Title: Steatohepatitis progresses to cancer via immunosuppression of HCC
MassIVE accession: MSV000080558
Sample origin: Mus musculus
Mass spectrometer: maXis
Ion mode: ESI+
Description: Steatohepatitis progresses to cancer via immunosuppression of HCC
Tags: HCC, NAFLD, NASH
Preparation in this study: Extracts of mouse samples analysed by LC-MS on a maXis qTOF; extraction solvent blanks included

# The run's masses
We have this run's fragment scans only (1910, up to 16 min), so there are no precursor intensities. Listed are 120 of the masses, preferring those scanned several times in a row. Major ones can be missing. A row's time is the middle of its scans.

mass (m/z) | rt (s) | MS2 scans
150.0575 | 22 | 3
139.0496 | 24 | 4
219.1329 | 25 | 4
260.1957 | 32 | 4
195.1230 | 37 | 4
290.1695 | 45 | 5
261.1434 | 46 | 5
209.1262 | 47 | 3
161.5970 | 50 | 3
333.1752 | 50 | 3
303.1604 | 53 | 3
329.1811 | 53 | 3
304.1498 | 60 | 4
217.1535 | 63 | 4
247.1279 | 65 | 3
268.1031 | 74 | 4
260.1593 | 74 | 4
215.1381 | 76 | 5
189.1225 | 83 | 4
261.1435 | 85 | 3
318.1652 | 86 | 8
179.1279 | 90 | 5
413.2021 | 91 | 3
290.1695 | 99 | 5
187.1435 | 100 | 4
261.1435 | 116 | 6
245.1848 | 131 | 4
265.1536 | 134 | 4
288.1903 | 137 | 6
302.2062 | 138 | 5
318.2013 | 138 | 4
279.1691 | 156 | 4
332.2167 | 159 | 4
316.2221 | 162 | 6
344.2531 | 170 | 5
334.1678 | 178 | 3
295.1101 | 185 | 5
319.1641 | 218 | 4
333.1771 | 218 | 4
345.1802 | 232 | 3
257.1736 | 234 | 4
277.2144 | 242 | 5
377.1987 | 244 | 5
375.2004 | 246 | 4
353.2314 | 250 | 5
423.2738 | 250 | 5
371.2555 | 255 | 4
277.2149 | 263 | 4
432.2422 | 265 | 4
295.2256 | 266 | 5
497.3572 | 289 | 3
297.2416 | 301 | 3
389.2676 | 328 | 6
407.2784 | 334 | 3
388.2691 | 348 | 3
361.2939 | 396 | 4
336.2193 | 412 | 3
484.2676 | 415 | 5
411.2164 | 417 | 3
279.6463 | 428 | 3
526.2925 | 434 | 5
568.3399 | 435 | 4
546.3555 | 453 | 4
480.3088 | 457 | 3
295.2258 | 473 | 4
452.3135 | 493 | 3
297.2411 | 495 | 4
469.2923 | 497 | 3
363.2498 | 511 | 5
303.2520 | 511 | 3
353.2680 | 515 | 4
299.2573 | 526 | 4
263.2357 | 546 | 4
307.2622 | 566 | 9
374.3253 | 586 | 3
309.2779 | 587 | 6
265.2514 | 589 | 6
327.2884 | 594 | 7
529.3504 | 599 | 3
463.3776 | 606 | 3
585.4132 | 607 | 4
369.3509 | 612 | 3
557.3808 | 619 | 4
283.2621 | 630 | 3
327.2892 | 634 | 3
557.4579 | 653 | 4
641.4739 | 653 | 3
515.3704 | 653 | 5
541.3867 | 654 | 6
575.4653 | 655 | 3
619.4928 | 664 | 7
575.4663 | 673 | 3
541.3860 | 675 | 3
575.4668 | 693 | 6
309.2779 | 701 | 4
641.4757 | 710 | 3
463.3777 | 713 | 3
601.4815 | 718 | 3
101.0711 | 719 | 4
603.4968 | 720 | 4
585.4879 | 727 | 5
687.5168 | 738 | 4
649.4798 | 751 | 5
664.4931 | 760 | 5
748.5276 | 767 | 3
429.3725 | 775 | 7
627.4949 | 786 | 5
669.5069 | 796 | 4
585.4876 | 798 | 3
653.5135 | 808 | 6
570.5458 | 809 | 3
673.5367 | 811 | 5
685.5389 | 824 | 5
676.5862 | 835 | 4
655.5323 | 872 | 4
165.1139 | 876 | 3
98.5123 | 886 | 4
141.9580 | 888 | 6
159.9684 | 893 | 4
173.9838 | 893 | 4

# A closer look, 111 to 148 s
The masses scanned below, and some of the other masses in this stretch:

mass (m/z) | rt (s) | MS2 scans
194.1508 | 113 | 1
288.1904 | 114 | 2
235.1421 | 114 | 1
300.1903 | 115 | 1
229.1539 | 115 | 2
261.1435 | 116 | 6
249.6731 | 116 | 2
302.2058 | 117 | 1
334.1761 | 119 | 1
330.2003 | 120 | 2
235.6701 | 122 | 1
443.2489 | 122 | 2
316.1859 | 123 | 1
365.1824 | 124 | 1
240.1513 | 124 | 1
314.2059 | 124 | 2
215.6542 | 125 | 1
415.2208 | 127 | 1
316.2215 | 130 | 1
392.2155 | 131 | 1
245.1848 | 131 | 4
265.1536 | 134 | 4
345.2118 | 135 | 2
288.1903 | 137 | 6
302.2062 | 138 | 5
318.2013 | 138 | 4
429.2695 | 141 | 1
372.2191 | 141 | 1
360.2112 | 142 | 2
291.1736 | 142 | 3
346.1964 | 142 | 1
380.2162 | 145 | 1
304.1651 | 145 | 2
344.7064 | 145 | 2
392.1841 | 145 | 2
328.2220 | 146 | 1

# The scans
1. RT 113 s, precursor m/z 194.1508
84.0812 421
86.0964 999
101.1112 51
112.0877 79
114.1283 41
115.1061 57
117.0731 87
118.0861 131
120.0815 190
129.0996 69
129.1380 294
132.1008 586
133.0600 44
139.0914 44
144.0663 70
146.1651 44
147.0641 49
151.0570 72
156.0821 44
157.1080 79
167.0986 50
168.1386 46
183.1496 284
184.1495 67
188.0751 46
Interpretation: By mass alone: 129.1380 C7H17N2+, 118.0861 C5H12NO2+, 86.0964 C5H12N+, 84.0812 C5H10N+. Possible markers: 86.0964 (leucine or isoleucine immonium), 84.0812 (lysine or pipecolate immonium). No formula scored well. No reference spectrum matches.

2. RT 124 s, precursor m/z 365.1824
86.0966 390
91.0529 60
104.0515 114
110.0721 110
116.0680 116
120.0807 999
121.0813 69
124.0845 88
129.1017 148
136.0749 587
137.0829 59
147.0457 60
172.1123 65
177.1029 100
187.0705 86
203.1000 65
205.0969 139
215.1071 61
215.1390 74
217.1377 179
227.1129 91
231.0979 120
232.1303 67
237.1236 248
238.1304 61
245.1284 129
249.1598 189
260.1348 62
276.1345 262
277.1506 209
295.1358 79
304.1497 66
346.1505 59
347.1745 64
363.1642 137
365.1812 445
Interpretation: By mass alone: 172.1123 C12H14N+, 120.0807 C8H10N+, 86.0966 C5H12N+. Possible markers: 120.0807 (phenylalanine immonium), 86.0966 (leucine or isoleucine immonium). No formula scored well. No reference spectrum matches.

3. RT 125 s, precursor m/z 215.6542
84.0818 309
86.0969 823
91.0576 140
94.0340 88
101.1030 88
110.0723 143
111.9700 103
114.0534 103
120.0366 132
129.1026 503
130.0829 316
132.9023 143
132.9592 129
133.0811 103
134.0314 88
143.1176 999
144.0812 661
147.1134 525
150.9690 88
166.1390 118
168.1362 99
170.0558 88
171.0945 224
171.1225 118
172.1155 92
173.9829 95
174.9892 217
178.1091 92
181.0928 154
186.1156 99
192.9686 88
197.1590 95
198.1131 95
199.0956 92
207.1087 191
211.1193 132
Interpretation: No formula scored well. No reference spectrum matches.

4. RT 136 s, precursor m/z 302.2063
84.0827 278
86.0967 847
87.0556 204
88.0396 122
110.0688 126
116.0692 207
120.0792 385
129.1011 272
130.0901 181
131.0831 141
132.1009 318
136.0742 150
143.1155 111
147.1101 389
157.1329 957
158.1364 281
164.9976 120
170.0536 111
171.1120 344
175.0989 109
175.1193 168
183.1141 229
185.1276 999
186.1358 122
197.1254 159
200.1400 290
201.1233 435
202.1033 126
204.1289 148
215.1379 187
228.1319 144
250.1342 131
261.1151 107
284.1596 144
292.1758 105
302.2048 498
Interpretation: Likely formula C14H27N3O4 ([M+H]+, ion C14H28N3O4+). Estimated probability 0.89.
Candidates for C14H27N3O4 [M+H]+, with the chance of each:
  Ala-Ile-Val, CCC(C)C(NC(=O)C(C)N)C(=O)NC(C(=O)O)C(C)C: 0.06
  Ala-Leu-Val, CC(C)CC(NC(=O)C(C)N)C(=O)NC(C(=O)O)C(C)C: 0.04
  not listed: 0.90
Fragment ions:
  m/z 86.0967 C5H12N+
  m/z 87.0556 C3H7N2O+
  m/z 88.0396 C3H6NO2+
  m/z 116.0692 C5H10NO2+
  m/z 120.0792 C8H10N+
  m/z 129.1011 C6H13N2O+
  m/z 132.1009 C6H14NO2+
  m/z 136.0742 C8H10NO+
  m/z 157.1329 C8H17N2O+
  m/z 171.1120 C8H15N2O2+
  m/z 175.0989 C11H13NO+•
  m/z 185.1276 C9H17N2O2+
  m/z 201.1233 C9H17N2O3+
  m/z 215.1379 C10H19N2O3+
  m/z 228.1319 C10H18N3O3+
  m/z 302.2048 precursor

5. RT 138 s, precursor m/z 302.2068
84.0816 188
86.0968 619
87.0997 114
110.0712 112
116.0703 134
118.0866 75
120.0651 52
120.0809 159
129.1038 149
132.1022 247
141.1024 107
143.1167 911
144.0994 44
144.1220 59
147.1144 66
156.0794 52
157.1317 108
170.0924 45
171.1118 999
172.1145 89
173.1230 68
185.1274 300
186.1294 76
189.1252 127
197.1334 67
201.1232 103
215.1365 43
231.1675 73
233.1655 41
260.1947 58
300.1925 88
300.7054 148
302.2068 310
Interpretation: Likely formula C14H27N3O4 ([M+H]+, ion C14H28N3O4+). This scan alone may not settle the call. Estimated probability 0.88.
Fragment ions:
  m/z 84.0816 C5H10N+
  m/z 86.0968 C5H12N+
  m/z 110.0712 C5H8N3+
  m/z 116.0703 C5H10NO2+
  m/z 118.0866 C5H12NO2+
  m/z 120.0651 C4H10NO3+
  m/z 120.0809 C8H10N+
  m/z 132.1022 C6H14NO2+
  m/z 141.1024 C7H13N2O+
  m/z 143.1167 C7H15N2O+
  m/z 156.0794 C11H10N+
  m/z 170.0924 C7H12N3O2+
  m/z 171.1118 C8H15N2O2+
  m/z 185.1274 C9H17N2O2+
  m/z 189.1252 C11H15N3+•
  m/z 201.1232 C9H17N2O3+
  m/z 260.1947 C12H26N3O3+
  m/z 302.2068 precursor

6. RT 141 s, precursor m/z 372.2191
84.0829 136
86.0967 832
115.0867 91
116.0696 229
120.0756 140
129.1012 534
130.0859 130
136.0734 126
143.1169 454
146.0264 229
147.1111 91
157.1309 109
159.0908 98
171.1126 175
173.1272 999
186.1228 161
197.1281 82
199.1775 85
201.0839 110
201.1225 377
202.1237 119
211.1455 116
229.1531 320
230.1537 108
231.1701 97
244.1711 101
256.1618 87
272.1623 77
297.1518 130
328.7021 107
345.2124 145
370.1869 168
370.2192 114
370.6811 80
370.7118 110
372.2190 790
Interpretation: By mass alone: 159.0908 C10H11N2+, 116.0696 C5H10NO2+, 115.0867 C5H11N2O+, 86.0967 C5H12N+. Possible markers: 86.0967 (leucine or isoleucine immonium). No formula scored well. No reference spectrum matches.

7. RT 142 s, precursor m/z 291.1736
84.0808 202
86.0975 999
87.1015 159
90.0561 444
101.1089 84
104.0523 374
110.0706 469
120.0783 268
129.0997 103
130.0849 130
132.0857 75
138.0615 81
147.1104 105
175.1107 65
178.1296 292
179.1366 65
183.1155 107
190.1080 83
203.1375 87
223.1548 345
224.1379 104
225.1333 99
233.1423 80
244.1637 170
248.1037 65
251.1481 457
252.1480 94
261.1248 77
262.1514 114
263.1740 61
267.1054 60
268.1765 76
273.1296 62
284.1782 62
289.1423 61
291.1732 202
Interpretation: Ion formula probably C13H27N2O3S+. This scan alone may not settle the call.

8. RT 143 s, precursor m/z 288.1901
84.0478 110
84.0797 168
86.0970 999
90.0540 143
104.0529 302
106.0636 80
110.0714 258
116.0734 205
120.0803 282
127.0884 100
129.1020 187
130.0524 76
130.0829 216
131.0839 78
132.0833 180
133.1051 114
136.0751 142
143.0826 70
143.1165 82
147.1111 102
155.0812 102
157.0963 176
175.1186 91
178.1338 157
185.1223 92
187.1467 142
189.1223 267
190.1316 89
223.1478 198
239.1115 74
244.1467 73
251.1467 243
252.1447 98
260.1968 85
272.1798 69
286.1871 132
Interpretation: Likely formula C13H25N3O4 ([M+H]+, ion C13H26N3O4+). This scan alone may not settle the call. Estimated probability 0.89.
Fragment ions:
  m/z 84.0797 C5H10N+
  m/z 86.0970 C5H12N+
  m/z 90.0540 C3H8NO2+
  m/z 110.0714 C5H8N3+
  m/z 120.0803 C8H10N+
  m/z 129.1020 C6H13N2O+
  m/z 136.0751 C8H10NO+
  m/z 143.1165 C7H15N2O+
  m/z 155.0812 C7H11N2O2+
  m/z 157.0963 C7H13N2O2+
  m/z 178.1338 C10H16N3+
  m/z 189.1223 C8H17N2O3+
  m/z 260.1968 C12H26N3O3+

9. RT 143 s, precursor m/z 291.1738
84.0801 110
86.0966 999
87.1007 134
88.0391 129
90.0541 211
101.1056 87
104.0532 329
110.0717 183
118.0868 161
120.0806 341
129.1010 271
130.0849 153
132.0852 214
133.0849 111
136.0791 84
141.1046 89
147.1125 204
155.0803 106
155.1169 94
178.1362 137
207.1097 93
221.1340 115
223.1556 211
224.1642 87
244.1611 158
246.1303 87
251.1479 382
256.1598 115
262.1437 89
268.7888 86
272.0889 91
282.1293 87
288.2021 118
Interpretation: Ion formula probably C13H27N2O3S+. This scan alone may not settle the call. Estimated probability 0.65.
Fragment ions:
  m/z 84.0801 C5H10N+
  m/z 86.0966 C5H12N+
  m/z 88.0391 C3H6NO2+
  m/z 90.0541 C3H8NO2+
  m/z 104.0532 C4H10NS+
  m/z 118.0868 C5H12NO2+
  m/z 120.0806 C8H10N+
  m/z 129.1010 C6H13N2O+
  m/z 130.0849 C6H12NO2+
  m/z 136.0791 C5H14NOS+
  m/z 147.1125 C6H15N2O2+
  m/z 155.0803 C7H11N2O2+
  m/z 155.1169 C8H15N2O+
  m/z 223.1556 C13H21NO2+•
  m/z 224.1642 C13H22NO2+

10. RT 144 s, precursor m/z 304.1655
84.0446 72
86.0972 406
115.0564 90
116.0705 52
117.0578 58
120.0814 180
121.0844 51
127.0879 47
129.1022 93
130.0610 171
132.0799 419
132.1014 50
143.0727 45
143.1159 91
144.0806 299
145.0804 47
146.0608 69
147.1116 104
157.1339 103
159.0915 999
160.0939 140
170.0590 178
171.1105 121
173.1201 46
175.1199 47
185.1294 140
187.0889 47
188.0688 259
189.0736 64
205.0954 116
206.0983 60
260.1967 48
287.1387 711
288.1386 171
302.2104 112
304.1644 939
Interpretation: Tentatively tryptophylvaline, CC(C)C(NC(=O)C(N)Cc1c[nH]c2ccccc12)C(=O)O or a related isomer (C16H21N3O3, [M+H]+). Estimated probability 0.54. Likely class: Carboxylic acids and derivatives.
Fragment ions:
  m/z 84.0446 C4H6NO+
  m/z 86.0972 C5H12N+
  m/z 116.0705 C5H10NO2+
  m/z 120.0814 C8H10N+
  m/z 129.1022 C6H13N2O+
  m/z 130.0610 C4H8N3O2+
  m/z 132.0799 C9H10N+
  m/z 132.1014 C6H14NO2+
  m/z 144.0806 C10H10N+
  m/z 146.0608 C9H8NO+
  m/z 147.1116 C6H15N2O2+
  m/z 157.1339 C8H17N2O+
  m/z 159.0915 C10H11N2+
  m/z 170.0590 C11H8NO+
  m/z 188.0688 C11H10NO2+
  m/z 205.0954 C11H13N2O2+
  m/z 287.1387 C16H19N2O3+
  m/z 304.1644 precursor

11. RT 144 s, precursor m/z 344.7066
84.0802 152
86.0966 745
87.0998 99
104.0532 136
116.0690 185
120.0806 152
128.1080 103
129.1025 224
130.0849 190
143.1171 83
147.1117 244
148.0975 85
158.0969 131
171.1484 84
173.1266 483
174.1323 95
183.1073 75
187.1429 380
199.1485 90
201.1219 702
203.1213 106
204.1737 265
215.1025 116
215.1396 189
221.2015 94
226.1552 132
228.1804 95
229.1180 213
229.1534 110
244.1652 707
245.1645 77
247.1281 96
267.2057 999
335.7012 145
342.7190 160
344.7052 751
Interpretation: By mass alone: 129.1025 C6H13N2O+, 120.0806 C8H10N+, 86.0966 C5H12N+, 84.0802 C5H10N+. Possible markers: 120.0806 (phenylalanine immonium), 86.0966 (leucine or isoleucine immonium), 84.0802 (lysine or pipecolate immonium). No formula scored well. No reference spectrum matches.

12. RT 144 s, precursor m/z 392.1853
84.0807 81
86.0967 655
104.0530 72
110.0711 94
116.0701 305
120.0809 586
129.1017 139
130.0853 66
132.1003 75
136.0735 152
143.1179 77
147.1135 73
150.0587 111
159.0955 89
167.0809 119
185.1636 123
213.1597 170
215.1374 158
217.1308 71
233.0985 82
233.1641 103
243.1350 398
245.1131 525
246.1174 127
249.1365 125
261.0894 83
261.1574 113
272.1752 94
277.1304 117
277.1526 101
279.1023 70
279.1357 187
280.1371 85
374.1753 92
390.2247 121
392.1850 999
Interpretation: Ion formula probably C16H30N3O6S+. Estimated probability 0.56.
Fragment ions:
  m/z 84.0807 C5H10N+
  m/z 86.0967 C5H12N+
  m/z 104.0530 C4H10NS+
  m/z 110.0711 C5H8N3+
  m/z 116.0701 C5H10NO2+
  m/z 120.0809 C8H10N+
  m/z 129.1017 C6H13N2O+
  m/z 130.0853 C6H12NO2+
  m/z 132.1003 C6H14NO2+
  m/z 143.1179 C7H15N2O+
  m/z 147.1135 C6H15N2O2+
  m/z 150.0587 C5H12NO2S+
  m/z 159.0955 C7H15N2S+
  m/z 167.0809 C8H11N2O2+
  m/z 185.1636 C10H21N2O+
  m/z 213.1597 C11H21N2O2+
  m/z 215.1374 C10H19N2O3+
  m/z 233.0985 C14H17OS+
  m/z 233.1641 C14H21N2O+
  m/z 243.1350 C11H19N2O4+
  m/z 245.1131 C10H17N2O5+
  m/z 249.1365 C14H19NO3+•
  m/z 261.0894 C10H17N2O4S+
  m/z 261.1574 C15H21N2O2+
  m/z 277.1304 C15H19NO4+•
  m/z 277.1526 C15H21N2O3+
  m/z 279.1357 C11H23N2O4S+
  m/z 374.1753 C16H28N3O5S+
  m/z 392.1850 precursor

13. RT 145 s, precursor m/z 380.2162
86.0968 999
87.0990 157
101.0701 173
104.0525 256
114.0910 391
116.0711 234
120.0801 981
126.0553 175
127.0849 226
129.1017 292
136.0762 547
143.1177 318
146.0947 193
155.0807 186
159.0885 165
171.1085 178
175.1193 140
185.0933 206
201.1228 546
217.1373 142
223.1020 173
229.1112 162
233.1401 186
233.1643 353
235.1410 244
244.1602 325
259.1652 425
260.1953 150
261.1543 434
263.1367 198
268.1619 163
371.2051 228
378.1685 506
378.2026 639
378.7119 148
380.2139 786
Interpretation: Ion formula probably C19H30N3O5+. This scan alone may not settle the call. Estimated probability 0.79.
Candidates for C19H29N3O5 [M+H]+, with the chance of each:
  Leu-Phe-Thr, CC(C)CC(N)C(=O)NC(Cc1ccccc1)C(=O)NC(C(=O)O)C(C)O: 0.05
  Phe-Ile-Thr, CCC(C)C(NC(=O)C(N)Cc1ccccc1)C(=O)NC(C(=O)O)C(C)O: 0.05
  Phe-Leu-Thr, CC(C)CC(NC(=O)C(N)Cc1ccccc1)C(=O)NC(C(=O)O)C(C)O: 0.04
  Ile-Phe-Thr, CCC(C)C(N)C(=O)NC(Cc1ccccc1)C(=O)NC(C(=O)O)C(C)O: 0.03
  not listed: 0.83
Fragment ions:
  m/z 86.0968 C5H12N+
  m/z 101.0701 C4H9N2O+
  m/z 114.0910 C6H12NO+
  m/z 116.0711 C5H10NO2+
  m/z 120.0801 C8H10N+
  m/z 126.0553 C6H8NO2+
  m/z 129.1017 C6H13N2O+
  m/z 136.0762 C8H10NO+
  m/z 143.1177 C7H15N2O+
  m/z 155.0807 C7H11N2O2+
  m/z 185.0933 C11H11N3+•
  m/z 201.1228 C9H17N2O3+
  m/z 233.1401 C14H19NO2+•
  m/z 233.1643 C14H21N2O+
  m/z 259.1652 C12H23N2O4+
  m/z 260.1953 C12H26N3O3+
  m/z 263.1367 C14H19N2O3+
  m/z 380.2139 precursor

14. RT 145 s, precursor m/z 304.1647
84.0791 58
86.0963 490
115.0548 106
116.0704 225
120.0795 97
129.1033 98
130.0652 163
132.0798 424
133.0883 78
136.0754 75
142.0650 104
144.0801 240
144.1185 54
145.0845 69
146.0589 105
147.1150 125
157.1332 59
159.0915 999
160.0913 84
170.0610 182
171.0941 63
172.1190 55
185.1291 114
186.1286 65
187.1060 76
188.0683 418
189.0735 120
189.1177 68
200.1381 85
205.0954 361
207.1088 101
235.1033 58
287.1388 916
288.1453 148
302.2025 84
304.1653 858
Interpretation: Tentatively tryptophylvaline, CC(C)C(NC(=O)C(N)Cc1c[nH]c2ccccc12)C(=O)O or a related isomer (C16H21N3O3, [M+H]+). Estimated probability 0.54. Likely class: Carboxylic acids and derivatives.
Fragment ions:
  m/z 86.0963 C5H12N+
  m/z 115.0548 C9H7+
  m/z 116.0704 C5H10NO2+
  m/z 120.0795 C8H10N+
  m/z 130.0652 C9H8N+
  m/z 132.0798 C9H10N+
  m/z 136.0754 C8H10NO+
  m/z 142.0650 C10H8N+
  m/z 144.0801 C10H10N+
  m/z 146.0589 C9H8NO+
  m/z 157.1332 C8H17N2O+
  m/z 159.0915 C10H11N2+
  m/z 185.1291 C9H17N2O2+
  m/z 186.1286 C13H16N+
  m/z 187.1060 C8H15N2O3+
  m/z 200.1381 C9H18N3O2+
  m/z 205.0954 C11H13N2O2+
  m/z 287.1388 C16H19N2O3+
  m/z 288.1453 C16H20N2O3+•
  m/z 304.1653 precursor

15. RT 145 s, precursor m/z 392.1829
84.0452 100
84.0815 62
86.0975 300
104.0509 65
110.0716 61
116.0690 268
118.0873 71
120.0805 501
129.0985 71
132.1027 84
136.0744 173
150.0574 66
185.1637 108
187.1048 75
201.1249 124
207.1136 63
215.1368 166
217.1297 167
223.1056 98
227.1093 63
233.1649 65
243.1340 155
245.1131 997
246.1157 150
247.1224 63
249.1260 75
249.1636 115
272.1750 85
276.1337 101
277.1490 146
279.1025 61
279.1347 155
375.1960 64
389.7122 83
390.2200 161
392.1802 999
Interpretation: By mass alone: 132.1027 C6H14NO2+, 120.0805 C8H10N+, 84.0815 C5H10N+, 84.0452 C4H6NO+. Possible markers: 120.0805 (phenylalanine immonium). No formula scored well. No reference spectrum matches.

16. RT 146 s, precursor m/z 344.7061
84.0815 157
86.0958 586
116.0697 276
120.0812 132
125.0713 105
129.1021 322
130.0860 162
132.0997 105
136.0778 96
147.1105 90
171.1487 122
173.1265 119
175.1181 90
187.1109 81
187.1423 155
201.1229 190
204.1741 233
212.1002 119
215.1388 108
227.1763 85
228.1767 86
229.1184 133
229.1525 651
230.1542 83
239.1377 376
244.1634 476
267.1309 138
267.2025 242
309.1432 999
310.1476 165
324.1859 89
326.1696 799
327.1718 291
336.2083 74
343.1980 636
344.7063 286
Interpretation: By mass alone: 125.0713 C6H9N2O+, 120.0812 C8H10N+, 116.0697 C5H10NO2+, 86.0958 C5H12N+, 84.0815 C5H10N+. Possible markers: 86.0958 (leucine or isoleucine immonium), 84.0815 (lysine or pipecolate immonium). No formula scored well. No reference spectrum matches.

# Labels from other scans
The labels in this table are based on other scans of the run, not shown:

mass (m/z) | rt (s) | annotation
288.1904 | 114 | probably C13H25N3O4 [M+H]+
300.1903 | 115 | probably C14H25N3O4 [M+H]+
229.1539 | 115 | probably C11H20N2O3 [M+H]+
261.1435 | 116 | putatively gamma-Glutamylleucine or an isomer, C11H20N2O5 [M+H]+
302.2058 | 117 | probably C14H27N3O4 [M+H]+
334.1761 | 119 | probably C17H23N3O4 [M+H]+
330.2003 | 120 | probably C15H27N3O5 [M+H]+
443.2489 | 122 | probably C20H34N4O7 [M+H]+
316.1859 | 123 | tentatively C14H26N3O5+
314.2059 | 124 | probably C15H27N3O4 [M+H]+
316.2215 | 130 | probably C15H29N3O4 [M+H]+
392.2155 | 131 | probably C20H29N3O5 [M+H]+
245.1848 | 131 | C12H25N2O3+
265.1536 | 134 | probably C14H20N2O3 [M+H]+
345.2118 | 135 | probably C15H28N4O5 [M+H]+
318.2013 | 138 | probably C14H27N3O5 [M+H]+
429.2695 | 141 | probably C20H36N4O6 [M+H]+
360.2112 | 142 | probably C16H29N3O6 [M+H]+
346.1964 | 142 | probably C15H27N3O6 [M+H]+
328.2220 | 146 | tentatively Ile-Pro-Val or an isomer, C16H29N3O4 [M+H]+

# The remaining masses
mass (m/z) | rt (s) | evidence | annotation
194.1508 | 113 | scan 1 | unknown
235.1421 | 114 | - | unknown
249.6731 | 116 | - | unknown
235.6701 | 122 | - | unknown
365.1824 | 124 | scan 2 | unknown
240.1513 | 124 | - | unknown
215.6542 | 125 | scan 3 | unknown
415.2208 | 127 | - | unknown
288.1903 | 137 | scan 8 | probably C13H25N3O4 [M+H]+
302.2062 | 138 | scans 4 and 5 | probably C14H27N3O4 [M+H]+
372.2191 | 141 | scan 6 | unknown
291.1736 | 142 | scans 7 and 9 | tentatively C13H27N2O3S+
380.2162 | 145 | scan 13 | tentatively C19H30N3O5+
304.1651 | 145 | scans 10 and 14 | tentatively tryptophylvaline or an isomer, C16H21N3O3 [M+H]+
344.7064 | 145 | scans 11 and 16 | unknown
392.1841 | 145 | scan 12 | tentatively C16H30N3O6S+